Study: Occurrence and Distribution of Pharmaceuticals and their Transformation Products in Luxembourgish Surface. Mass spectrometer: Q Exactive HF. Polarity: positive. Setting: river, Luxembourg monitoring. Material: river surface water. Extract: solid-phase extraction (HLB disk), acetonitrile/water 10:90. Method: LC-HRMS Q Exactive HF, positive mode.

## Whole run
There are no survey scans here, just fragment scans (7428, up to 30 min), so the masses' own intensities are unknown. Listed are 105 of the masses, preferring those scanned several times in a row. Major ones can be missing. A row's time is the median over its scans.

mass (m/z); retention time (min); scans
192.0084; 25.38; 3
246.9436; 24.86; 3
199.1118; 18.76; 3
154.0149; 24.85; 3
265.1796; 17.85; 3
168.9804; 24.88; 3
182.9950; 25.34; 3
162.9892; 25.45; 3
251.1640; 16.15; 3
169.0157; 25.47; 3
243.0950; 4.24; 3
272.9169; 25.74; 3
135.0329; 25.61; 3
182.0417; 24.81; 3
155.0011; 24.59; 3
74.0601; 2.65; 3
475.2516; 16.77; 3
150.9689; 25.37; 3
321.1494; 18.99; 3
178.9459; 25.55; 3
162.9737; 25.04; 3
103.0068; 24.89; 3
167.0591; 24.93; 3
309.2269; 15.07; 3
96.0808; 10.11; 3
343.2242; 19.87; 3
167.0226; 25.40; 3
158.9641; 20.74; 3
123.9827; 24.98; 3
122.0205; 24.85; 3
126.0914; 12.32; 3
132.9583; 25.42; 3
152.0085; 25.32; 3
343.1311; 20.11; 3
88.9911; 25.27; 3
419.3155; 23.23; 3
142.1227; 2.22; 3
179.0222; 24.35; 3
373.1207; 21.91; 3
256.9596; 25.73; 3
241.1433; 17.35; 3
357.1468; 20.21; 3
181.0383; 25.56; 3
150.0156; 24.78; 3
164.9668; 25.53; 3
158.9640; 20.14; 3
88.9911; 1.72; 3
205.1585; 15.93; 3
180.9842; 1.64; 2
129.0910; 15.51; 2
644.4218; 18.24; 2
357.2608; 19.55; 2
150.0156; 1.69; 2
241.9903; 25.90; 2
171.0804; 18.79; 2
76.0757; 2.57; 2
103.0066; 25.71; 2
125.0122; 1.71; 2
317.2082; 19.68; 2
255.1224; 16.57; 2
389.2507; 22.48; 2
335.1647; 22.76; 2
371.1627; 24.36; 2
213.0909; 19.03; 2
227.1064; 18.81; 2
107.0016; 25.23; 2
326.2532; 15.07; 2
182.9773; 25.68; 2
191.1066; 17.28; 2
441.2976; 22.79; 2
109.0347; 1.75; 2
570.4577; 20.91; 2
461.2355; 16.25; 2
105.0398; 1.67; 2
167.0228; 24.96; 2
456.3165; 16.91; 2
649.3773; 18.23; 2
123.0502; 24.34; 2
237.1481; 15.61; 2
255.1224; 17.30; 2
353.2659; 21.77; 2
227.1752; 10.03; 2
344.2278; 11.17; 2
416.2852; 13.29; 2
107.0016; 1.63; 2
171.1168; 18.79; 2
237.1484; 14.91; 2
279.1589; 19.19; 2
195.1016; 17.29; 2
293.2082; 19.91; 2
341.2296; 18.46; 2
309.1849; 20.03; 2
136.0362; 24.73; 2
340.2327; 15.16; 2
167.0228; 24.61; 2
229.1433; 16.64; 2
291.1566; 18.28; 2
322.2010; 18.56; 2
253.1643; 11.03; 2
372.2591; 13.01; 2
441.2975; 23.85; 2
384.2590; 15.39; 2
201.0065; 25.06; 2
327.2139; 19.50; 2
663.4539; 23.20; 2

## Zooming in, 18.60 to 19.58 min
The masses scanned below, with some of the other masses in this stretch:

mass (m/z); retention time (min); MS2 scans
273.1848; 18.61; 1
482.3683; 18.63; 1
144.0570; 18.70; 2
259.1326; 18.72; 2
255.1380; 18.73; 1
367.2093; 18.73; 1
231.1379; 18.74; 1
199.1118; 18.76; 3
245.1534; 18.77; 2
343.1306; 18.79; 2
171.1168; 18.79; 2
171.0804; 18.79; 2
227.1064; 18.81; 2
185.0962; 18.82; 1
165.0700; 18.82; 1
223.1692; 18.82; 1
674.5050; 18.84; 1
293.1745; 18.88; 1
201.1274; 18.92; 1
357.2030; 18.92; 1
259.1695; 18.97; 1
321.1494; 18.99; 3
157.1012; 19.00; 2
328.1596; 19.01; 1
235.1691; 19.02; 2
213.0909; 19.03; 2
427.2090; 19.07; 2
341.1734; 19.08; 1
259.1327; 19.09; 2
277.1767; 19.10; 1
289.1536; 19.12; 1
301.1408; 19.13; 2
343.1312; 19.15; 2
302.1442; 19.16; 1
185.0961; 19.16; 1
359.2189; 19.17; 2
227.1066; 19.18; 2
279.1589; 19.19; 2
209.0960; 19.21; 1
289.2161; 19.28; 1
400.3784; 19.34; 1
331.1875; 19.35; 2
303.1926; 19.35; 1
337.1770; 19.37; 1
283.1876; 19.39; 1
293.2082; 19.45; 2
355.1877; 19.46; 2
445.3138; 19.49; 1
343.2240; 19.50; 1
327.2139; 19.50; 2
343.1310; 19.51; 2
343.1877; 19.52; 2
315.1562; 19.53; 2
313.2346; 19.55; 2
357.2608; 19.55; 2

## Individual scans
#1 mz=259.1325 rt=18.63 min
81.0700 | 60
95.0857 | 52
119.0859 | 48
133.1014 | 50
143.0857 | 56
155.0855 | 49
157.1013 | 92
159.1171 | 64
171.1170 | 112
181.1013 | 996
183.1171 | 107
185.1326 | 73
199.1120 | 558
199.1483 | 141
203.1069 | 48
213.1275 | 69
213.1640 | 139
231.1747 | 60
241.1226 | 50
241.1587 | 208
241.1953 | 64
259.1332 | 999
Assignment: The ion is C16H19O3+. Confidence 1.00.
Fragment ions:
m/z 81.0700 C6H9+
m/z 95.0857 C7H11+
m/z 119.0859 C9H11+
m/z 133.1014 C10H13+
m/z 143.0857 C11H11+
m/z 155.0855 C12H11+
m/z 157.1013 C12H13+
m/z 159.1171 C12H15+
m/z 171.1170 C13H15+ (C3H4O3 lost)
m/z 181.1013 C14H13+ (C2H6O3 lost)
m/z 183.1171 C14H15+ (C2H4O3 lost)
m/z 185.1326 C14H17+ (C2H2O3 lost)
m/z 199.1120 C14H15O+ (C2H4O2 lost)
m/z 203.1069 C13H15O2+ (C3H4O lost)
m/z 213.1275 C15H17O+ (CH2O2 lost)
m/z 241.1226 C16H17O2+ (H2O lost)
m/z 259.1332 precursor

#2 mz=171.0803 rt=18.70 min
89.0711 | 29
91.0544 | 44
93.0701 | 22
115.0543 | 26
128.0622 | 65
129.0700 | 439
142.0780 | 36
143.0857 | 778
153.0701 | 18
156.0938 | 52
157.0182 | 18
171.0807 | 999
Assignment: The ion is C12H11O+. Confidence 1.00.
Fragment ions:
m/z 91.0544 C7H7+ (C5H4O lost)
m/z 129.0700 C10H9+ (C2H2O lost)
m/z 143.0857 C11H11+ (CO lost)
m/z 171.0807 precursor

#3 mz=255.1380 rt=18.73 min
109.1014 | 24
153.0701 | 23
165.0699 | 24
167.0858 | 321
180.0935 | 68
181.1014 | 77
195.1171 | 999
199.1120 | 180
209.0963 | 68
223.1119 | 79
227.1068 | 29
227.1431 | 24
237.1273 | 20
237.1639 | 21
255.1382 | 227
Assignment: The ion is C17H19O2+. Confidence 0.99.
Fragment ions:
m/z 167.0858 C13H11+ (C4H8O2 lost)
m/z 181.1014 C14H13+ (C3H6O2 lost)
m/z 195.1171 C15H15+ (C2H4O2 lost)
m/z 199.1120 C14H15O+ (C3H4O lost)
m/z 209.0963 C15H13O+ (C2H6O lost)
m/z 223.1119 C16H15O+ (CH4O lost)
m/z 255.1382 precursor

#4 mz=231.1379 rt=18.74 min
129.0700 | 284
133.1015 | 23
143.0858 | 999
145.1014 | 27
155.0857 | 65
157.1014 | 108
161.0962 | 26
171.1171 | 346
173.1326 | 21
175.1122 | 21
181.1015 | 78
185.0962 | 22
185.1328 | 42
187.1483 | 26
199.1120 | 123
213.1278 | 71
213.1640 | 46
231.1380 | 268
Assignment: The ion is C15H19O2+. Confidence 0.99.
Fragment ions:
m/z 129.0700 C10H9+
m/z 143.0858 C11H11+ (C4H8O2 lost)
m/z 155.0857 C12H11+ (C3H8O2 lost)
m/z 157.1014 C12H13+ (C3H6O2 lost)
m/z 171.1171 C13H15+ (C2H4O2 lost)
m/z 181.1015 C14H13+
m/z 185.1328 C14H17+ (CH2O2 lost)
m/z 199.1120 C14H15O+ (CH4O lost)
m/z 213.1278 C15H17O+ (H2O lost)
m/z 231.1380 precursor

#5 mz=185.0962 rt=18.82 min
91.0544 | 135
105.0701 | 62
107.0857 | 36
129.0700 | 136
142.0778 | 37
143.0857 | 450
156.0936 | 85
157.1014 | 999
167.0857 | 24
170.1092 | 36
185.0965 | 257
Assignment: The ion is C13H13O+. Confidence 0.99.
Fragment ions:
m/z 91.0544 C7H7+ (C6H6O lost)
m/z 105.0701 C8H9+ (C5H4O lost)
m/z 129.0700 C10H9+ (C3H4O lost)
m/z 143.0857 C11H11+ (C2H2O lost)
m/z 157.1014 C12H13+ (CO lost)
m/z 185.0965 precursor

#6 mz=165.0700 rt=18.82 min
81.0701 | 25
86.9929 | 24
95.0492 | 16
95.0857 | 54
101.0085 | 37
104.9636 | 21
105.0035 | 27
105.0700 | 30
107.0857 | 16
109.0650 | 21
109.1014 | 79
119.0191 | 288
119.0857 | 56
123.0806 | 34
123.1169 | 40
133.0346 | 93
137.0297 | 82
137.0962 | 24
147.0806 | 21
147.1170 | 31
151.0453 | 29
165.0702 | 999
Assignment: Tentative composition C13H9+. Possibly formed in the source.

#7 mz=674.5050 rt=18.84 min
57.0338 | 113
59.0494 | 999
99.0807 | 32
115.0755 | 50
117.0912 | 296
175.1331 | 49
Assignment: [M+NH4]+ of C33H68O12, probably PPG (11), CC(O)COC(C)COC(C)COC(C)COC(C)COC(C)COC(C)COC(C)COC(C)COC(C)COC(C)CO. Confidence 0.85. Class: Organooxygen compounds.
Chance of each structure for C33H68O12 [M+NH4]+:
PPG (11), CC(O)COC(C)COC(C)COC(C)COC(C)COC(C)COC(C)COC(C)COC(C)COC(C)COC(C)CO: 0.85
other: 0.15
Fragment ions:
m/z 57.0338 C3H5O+
m/z 59.0494 C3H7O+
m/z 115.0755 C6H11O2+
m/z 117.0912 C6H13O2+
m/z 175.1331 C9H19O3+

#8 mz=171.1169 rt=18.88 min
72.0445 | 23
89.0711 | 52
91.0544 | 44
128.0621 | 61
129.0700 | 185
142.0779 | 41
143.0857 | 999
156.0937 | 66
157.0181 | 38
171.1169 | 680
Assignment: The ion is C13H15+. Confidence 0.99.
Fragment ions:
m/z 91.0544 C7H7+ (C6H8 lost)
m/z 129.0700 C10H9+ (C3H6 lost)
m/z 143.0857 C11H11+ (C2H4 lost)
m/z 171.1169 precursor

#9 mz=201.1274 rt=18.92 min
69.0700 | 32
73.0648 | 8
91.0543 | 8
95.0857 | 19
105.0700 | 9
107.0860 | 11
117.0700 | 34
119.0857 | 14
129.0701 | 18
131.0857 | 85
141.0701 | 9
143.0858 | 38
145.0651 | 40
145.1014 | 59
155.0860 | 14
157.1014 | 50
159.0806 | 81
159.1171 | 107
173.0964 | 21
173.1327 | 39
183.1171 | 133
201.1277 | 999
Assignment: The ion is C14H17O+. Confidence 1.00.
Fragment ions:
m/z 69.0700 C5H9+
m/z 73.0648 C4H9O+
m/z 91.0543 C7H7+
m/z 95.0857 C7H11+
m/z 105.0700 C8H9+ (C6H8O lost)
m/z 107.0860 C8H11+ (C6H6O lost)
m/z 117.0700 C9H9+ (C5H8O lost)
m/z 119.0857 C9H11+ (C5H6O lost)
m/z 129.0701 C10H9+ (C4H8O lost)
m/z 131.0857 C10H11+ (C4H6O lost)
m/z 141.0701 C11H9+ (C3H8O lost)
m/z 143.0858 C11H11+ (C3H6O lost)
m/z 145.0651 C10H9O+ (C4H8 lost)
m/z 145.1014 C11H13+ (C3H4O lost)
m/z 155.0860 C12H11+ (C2H6O lost)
m/z 157.1014 C12H13+ (C2H4O lost)
m/z 159.0806 C11H11O+ (C3H6 lost)
m/z 159.1171 C12H15+ (C2H2O lost)
m/z 173.0964 C12H13O+ (C2H4 lost)
m/z 173.1327 C13H17+ (CO lost)
m/z 183.1171 C14H15+ (H2O lost)
m/z 201.1277 precursor

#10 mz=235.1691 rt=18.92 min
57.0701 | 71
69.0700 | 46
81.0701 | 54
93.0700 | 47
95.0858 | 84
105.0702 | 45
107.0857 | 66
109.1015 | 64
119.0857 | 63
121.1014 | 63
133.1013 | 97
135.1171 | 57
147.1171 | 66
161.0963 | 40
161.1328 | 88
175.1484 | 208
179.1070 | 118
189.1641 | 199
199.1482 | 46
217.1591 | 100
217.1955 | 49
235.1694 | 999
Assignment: The ion is C15H23O2+. Confidence 1.00.
Fragment ions:
m/z 57.0701 C4H9+
m/z 69.0700 C5H9+
m/z 81.0701 C6H9+
m/z 93.0700 C7H9+
m/z 95.0858 C7H11+
m/z 105.0702 C8H9+
m/z 107.0857 C8H11+
m/z 109.1015 C8H13+
m/z 119.0857 C9H11+
m/z 121.1014 C9H13+
m/z 133.1013 C10H13+
m/z 135.1171 C10H15+
m/z 147.1171 C11H15+ (C4H8O2 lost)
m/z 161.0963 C11H13O+ (C4H10O lost)
m/z 161.1328 C12H17+ (C3H6O2 lost)
m/z 175.1484 C13H19+ (C2H4O2 lost)
m/z 179.1070 C11H15O2+ (C4H8 lost)
m/z 189.1641 C14H21+ (CH2O2 lost)
m/z 199.1482 C15H19+ (2 H2O lost)
m/z 217.1591 C15H21O+ (H2O lost)
m/z 235.1694 precursor

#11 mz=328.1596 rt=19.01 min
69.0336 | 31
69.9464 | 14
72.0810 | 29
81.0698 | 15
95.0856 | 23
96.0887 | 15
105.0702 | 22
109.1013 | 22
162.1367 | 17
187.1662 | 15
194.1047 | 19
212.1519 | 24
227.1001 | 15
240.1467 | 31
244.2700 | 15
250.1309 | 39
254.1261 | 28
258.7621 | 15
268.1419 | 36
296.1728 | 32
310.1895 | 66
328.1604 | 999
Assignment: Tentative composition C18H24NaO4+. The selected precursor is its M+1 isotope peak.

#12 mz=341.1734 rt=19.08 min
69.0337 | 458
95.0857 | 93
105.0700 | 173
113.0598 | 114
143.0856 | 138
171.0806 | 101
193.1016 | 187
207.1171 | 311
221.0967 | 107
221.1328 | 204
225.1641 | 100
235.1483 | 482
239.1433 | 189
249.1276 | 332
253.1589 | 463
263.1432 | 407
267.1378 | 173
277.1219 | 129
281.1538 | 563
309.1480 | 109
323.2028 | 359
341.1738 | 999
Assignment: Precursor loses CH4O to 309.1480, C2H4O2 to 281.1538. Candidate ion formulas, none certain: C21H25O4+, score 0.77. If C21H25O4+: fragments: 309.1480 C20H21O3+, 281.1538 C19H21O2+, 277.1219 C19H17O2+, 267.1378 C18H19O2+, 263.1432 C19H19O+, 253.1589 C18H21O+, 249.1276 C18H17O+, 239.1433 C17H19O+, 235.1483 C18H19+, 225.1641 C17H21+, 221.1328 C17H17+, 221.0967 C16H13O+, 207.1171 C16H15+, 193.1016 C15H13+, 171.0806 C12H11O+, 143.0856 C11H11+, 113.0598 C6H9O2+, 105.0700 C8H9+, 95.0857 C7H11+, 69.0337 C4H5O+.

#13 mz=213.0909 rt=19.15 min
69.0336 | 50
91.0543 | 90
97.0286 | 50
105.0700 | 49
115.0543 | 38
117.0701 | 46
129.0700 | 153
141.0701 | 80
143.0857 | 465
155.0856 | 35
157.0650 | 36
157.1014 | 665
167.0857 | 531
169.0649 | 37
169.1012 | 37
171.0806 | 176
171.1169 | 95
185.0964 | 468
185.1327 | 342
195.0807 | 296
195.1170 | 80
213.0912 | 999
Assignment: The ion is C14H13O2+. Confidence 1.00.
Fragment ions:
m/z 69.0336 C4H5O+
m/z 91.0543 C7H7+
m/z 97.0286 C5H5O2+
m/z 105.0700 C8H9+
m/z 115.0543 C9H7+ (C5H6O2 lost)
m/z 117.0701 C9H9+ (C5H4O2 lost)
m/z 129.0700 C10H9+ (C4H4O2 lost)
m/z 141.0701 C11H9+ (C3H4O2 lost)
m/z 143.0857 C11H11+ (C3H2O2 lost)
m/z 155.0856 C12H11+ (C2H2O2 lost)
m/z 157.0650 C11H9O+ (C3H4O lost)
m/z 157.1014 C12H13+ (C2O2 lost)
m/z 167.0857 C13H11+ (CH2O2 lost)
m/z 169.0649 C12H9O+ (C2H4O lost)
m/z 169.1012 C13H13+ (CO2 lost)
m/z 171.0806 C12H11O+ (C2H2O lost)
m/z 185.0964 C13H13O+ (CO lost)
m/z 195.0807 C14H11O+ (H2O lost)
m/z 213.0912 precursor

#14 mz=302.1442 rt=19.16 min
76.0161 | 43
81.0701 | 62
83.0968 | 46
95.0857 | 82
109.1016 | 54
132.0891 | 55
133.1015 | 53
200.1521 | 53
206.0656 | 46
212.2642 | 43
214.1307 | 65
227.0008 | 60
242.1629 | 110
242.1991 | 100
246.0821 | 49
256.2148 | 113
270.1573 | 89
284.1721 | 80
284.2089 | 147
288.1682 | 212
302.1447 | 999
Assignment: Tentative composition C16H22NaO4+. The selected precursor is its M+1 isotope peak.

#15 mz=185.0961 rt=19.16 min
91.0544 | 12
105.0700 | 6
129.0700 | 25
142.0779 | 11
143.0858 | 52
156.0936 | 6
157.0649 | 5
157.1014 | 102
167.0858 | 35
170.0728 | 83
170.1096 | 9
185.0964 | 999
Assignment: The ion is C13H13O+. Confidence 0.99.
Fragment ions:
m/z 91.0544 C7H7+ (C6H6O lost)
m/z 105.0700 C8H9+ (C5H4O lost)
m/z 129.0700 C10H9+ (C3H4O lost)
m/z 142.0779 C11H10+•
m/z 143.0858 C11H11+ (C2H2O lost)
m/z 157.0649 C11H9O+ (C2H4 lost)
m/z 157.1014 C12H13+ (CO lost)
m/z 167.0858 C13H11+ (H2O lost)
m/z 170.0728 C12H10O+•
m/z 185.0964 precursor

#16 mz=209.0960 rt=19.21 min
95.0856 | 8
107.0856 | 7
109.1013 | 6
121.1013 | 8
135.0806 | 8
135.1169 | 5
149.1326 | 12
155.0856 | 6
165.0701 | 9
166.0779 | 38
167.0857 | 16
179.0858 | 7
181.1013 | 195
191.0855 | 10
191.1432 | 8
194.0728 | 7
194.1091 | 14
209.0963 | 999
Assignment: The ion is C15H13O+. Confidence 1.00.
Fragment ions:
m/z 165.0701 C13H9+ (C2H4O lost)
m/z 166.0779 C13H10+•
m/z 167.0857 C13H11+ (C2H2O lost)
m/z 181.1013 C14H13+ (CO lost)
m/z 191.0855 C15H11+ (H2O lost)
m/z 209.0963 precursor

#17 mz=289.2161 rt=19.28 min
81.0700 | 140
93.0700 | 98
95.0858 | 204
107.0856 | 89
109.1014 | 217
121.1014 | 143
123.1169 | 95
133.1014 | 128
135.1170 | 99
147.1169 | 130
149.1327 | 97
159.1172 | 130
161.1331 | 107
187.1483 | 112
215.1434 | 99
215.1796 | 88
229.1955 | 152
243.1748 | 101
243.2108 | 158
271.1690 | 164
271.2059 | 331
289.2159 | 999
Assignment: The ion is C19H29O2+. Confidence 1.00.
Fragment ions:
m/z 81.0700 C6H9+
m/z 93.0700 C7H9+
m/z 95.0858 C7H11+
m/z 107.0856 C8H11+
m/z 109.1014 C8H13+
m/z 121.1014 C9H13+
m/z 123.1169 C9H15+
m/z 133.1014 C10H13+
m/z 135.1170 C10H15+
m/z 147.1169 C11H15+
m/z 149.1327 C11H17+
m/z 159.1172 C12H15+
m/z 161.1331 C12H17+
m/z 187.1483 C14H19+
m/z 215.1434 C15H19O+ (C4H10O lost)
m/z 215.1796 C16H23+ (C3H6O2 lost)
m/z 229.1955 C17H25+ (C2H4O2 lost)
m/z 243.1748 C17H23O+ (C2H6O lost)
m/z 243.2108 C18H27+ (CH2O2 lost)
m/z 271.2059 C19H27O+ (H2O lost)
m/z 289.2159 precursor

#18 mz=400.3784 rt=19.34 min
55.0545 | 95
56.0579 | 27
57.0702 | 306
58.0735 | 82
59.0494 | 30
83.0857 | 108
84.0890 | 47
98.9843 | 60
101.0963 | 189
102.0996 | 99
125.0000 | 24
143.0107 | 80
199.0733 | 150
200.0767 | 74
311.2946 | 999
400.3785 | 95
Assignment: The ion is C24H50NO3+. Confidence 0.98.
Chance of each structure for C24H50NO3 [M]+:
2-hydroxyethyl-dimethyl-(2-octadecanoyloxyethyl)azanium, CCCCCCCCCCCCCCCCCC(=O)OCC[N+](C)(C)CCO: 0.18
other: 0.82
Fragment ions:
m/z 55.0545 C4H7+
m/z 57.0702 C4H9+
m/z 83.0857 C6H11+
m/z 101.0963 C6H13O+
m/z 311.2946 C20H39O2+ (C4H11NO lost)
m/z 400.3785 precursor

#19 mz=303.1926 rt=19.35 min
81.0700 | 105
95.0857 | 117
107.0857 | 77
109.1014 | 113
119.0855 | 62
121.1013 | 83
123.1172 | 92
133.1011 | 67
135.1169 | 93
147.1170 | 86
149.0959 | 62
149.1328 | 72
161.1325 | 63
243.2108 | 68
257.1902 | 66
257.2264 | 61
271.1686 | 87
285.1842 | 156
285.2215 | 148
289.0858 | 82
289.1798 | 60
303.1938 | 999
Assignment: By mass alone: 161.1325 C12H17+, 149.1328 C11H17+, 147.1170 C11H15+, 135.1169 C10H15+, 133.1011 C10H13+, 123.1172 C9H15+, 121.1013 C9H13+, 119.0855 C9H11+, 109.1014 C8H13+, 107.0857 C8H11+, 95.0857 C7H11+, 81.0700 C6H9+.

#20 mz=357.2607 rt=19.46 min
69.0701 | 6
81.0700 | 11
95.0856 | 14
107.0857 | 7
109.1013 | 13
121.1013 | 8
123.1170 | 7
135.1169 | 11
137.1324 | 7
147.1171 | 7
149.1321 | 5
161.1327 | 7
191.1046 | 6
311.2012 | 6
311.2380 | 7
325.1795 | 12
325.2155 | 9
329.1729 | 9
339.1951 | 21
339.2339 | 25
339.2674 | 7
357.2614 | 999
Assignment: Tentative composition C18H38NaO5+. This ion alone may not settle the call. Confidence 0.51.
Fragment ions:
m/z 69.0701 C5H9+
m/z 81.0700 C6H9+
m/z 95.0856 C7H11+
m/z 107.0857 C8H11+
m/z 109.1013 C8H13+
m/z 121.1013 C9H13+
m/z 123.1170 C9H15+
m/z 135.1169 C10H15+
m/z 137.1324 C10H17+
m/z 147.1171 C11H15+
m/z 149.1321 C11H17+
m/z 161.1327 C12H17+
m/z 357.2614 precursor

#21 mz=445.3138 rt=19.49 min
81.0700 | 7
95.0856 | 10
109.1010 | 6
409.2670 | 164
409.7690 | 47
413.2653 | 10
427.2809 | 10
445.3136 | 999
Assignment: Tentative composition C22H46NaO7+. This ion alone may not settle the call.

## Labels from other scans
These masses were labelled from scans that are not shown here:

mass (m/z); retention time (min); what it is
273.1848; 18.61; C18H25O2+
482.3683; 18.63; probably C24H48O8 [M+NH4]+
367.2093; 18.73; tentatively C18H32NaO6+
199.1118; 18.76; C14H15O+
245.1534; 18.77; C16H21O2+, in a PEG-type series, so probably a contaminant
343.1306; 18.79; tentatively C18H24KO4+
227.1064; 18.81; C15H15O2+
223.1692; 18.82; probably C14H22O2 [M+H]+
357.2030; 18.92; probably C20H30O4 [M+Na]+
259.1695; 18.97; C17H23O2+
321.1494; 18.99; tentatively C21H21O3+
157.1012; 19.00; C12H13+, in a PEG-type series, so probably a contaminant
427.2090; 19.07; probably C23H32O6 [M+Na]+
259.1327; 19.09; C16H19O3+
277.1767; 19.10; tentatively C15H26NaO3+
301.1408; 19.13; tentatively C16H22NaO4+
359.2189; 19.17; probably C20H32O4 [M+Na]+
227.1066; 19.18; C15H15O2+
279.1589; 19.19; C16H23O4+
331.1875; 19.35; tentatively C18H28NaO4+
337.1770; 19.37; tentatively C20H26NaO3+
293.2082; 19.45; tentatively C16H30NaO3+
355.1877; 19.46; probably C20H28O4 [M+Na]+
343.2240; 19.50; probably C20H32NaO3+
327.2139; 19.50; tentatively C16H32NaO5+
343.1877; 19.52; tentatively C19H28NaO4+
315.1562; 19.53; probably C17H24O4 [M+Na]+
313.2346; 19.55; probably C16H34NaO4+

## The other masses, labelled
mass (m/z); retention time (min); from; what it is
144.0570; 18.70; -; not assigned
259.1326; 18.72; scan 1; C16H19O3+
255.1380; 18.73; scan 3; C17H19O2+
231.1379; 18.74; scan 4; C15H19O2+
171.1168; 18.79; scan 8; C13H15+
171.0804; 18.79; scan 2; C12H11O+
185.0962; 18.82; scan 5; C13H13O+
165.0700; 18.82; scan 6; tentatively C13H9+
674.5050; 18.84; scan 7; likely PPG (11), C33H68O12 [M+NH4]+, usually a lab contaminant
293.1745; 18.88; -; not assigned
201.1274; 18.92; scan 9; C14H17O+, in a PEG-type series, so probably a contaminant
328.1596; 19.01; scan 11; perhaps an isotope peak of C18H24NaO4+
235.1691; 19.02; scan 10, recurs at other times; C15H23O2+ (perhaps background, or a peak's tail)
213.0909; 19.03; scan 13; C14H13O2+
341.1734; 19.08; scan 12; not assigned
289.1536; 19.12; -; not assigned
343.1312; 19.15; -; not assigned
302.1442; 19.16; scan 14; perhaps an isotope peak of C16H22NaO4+
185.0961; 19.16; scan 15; C13H13O+
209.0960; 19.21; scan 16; C15H13O+
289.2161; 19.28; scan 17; C19H29O2+
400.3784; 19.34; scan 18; C24H50NO3+
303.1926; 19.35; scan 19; not assigned
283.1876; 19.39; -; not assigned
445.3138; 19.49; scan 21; tentatively C22H46NaO7+
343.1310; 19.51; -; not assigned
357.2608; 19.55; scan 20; tentatively C18H38NaO5+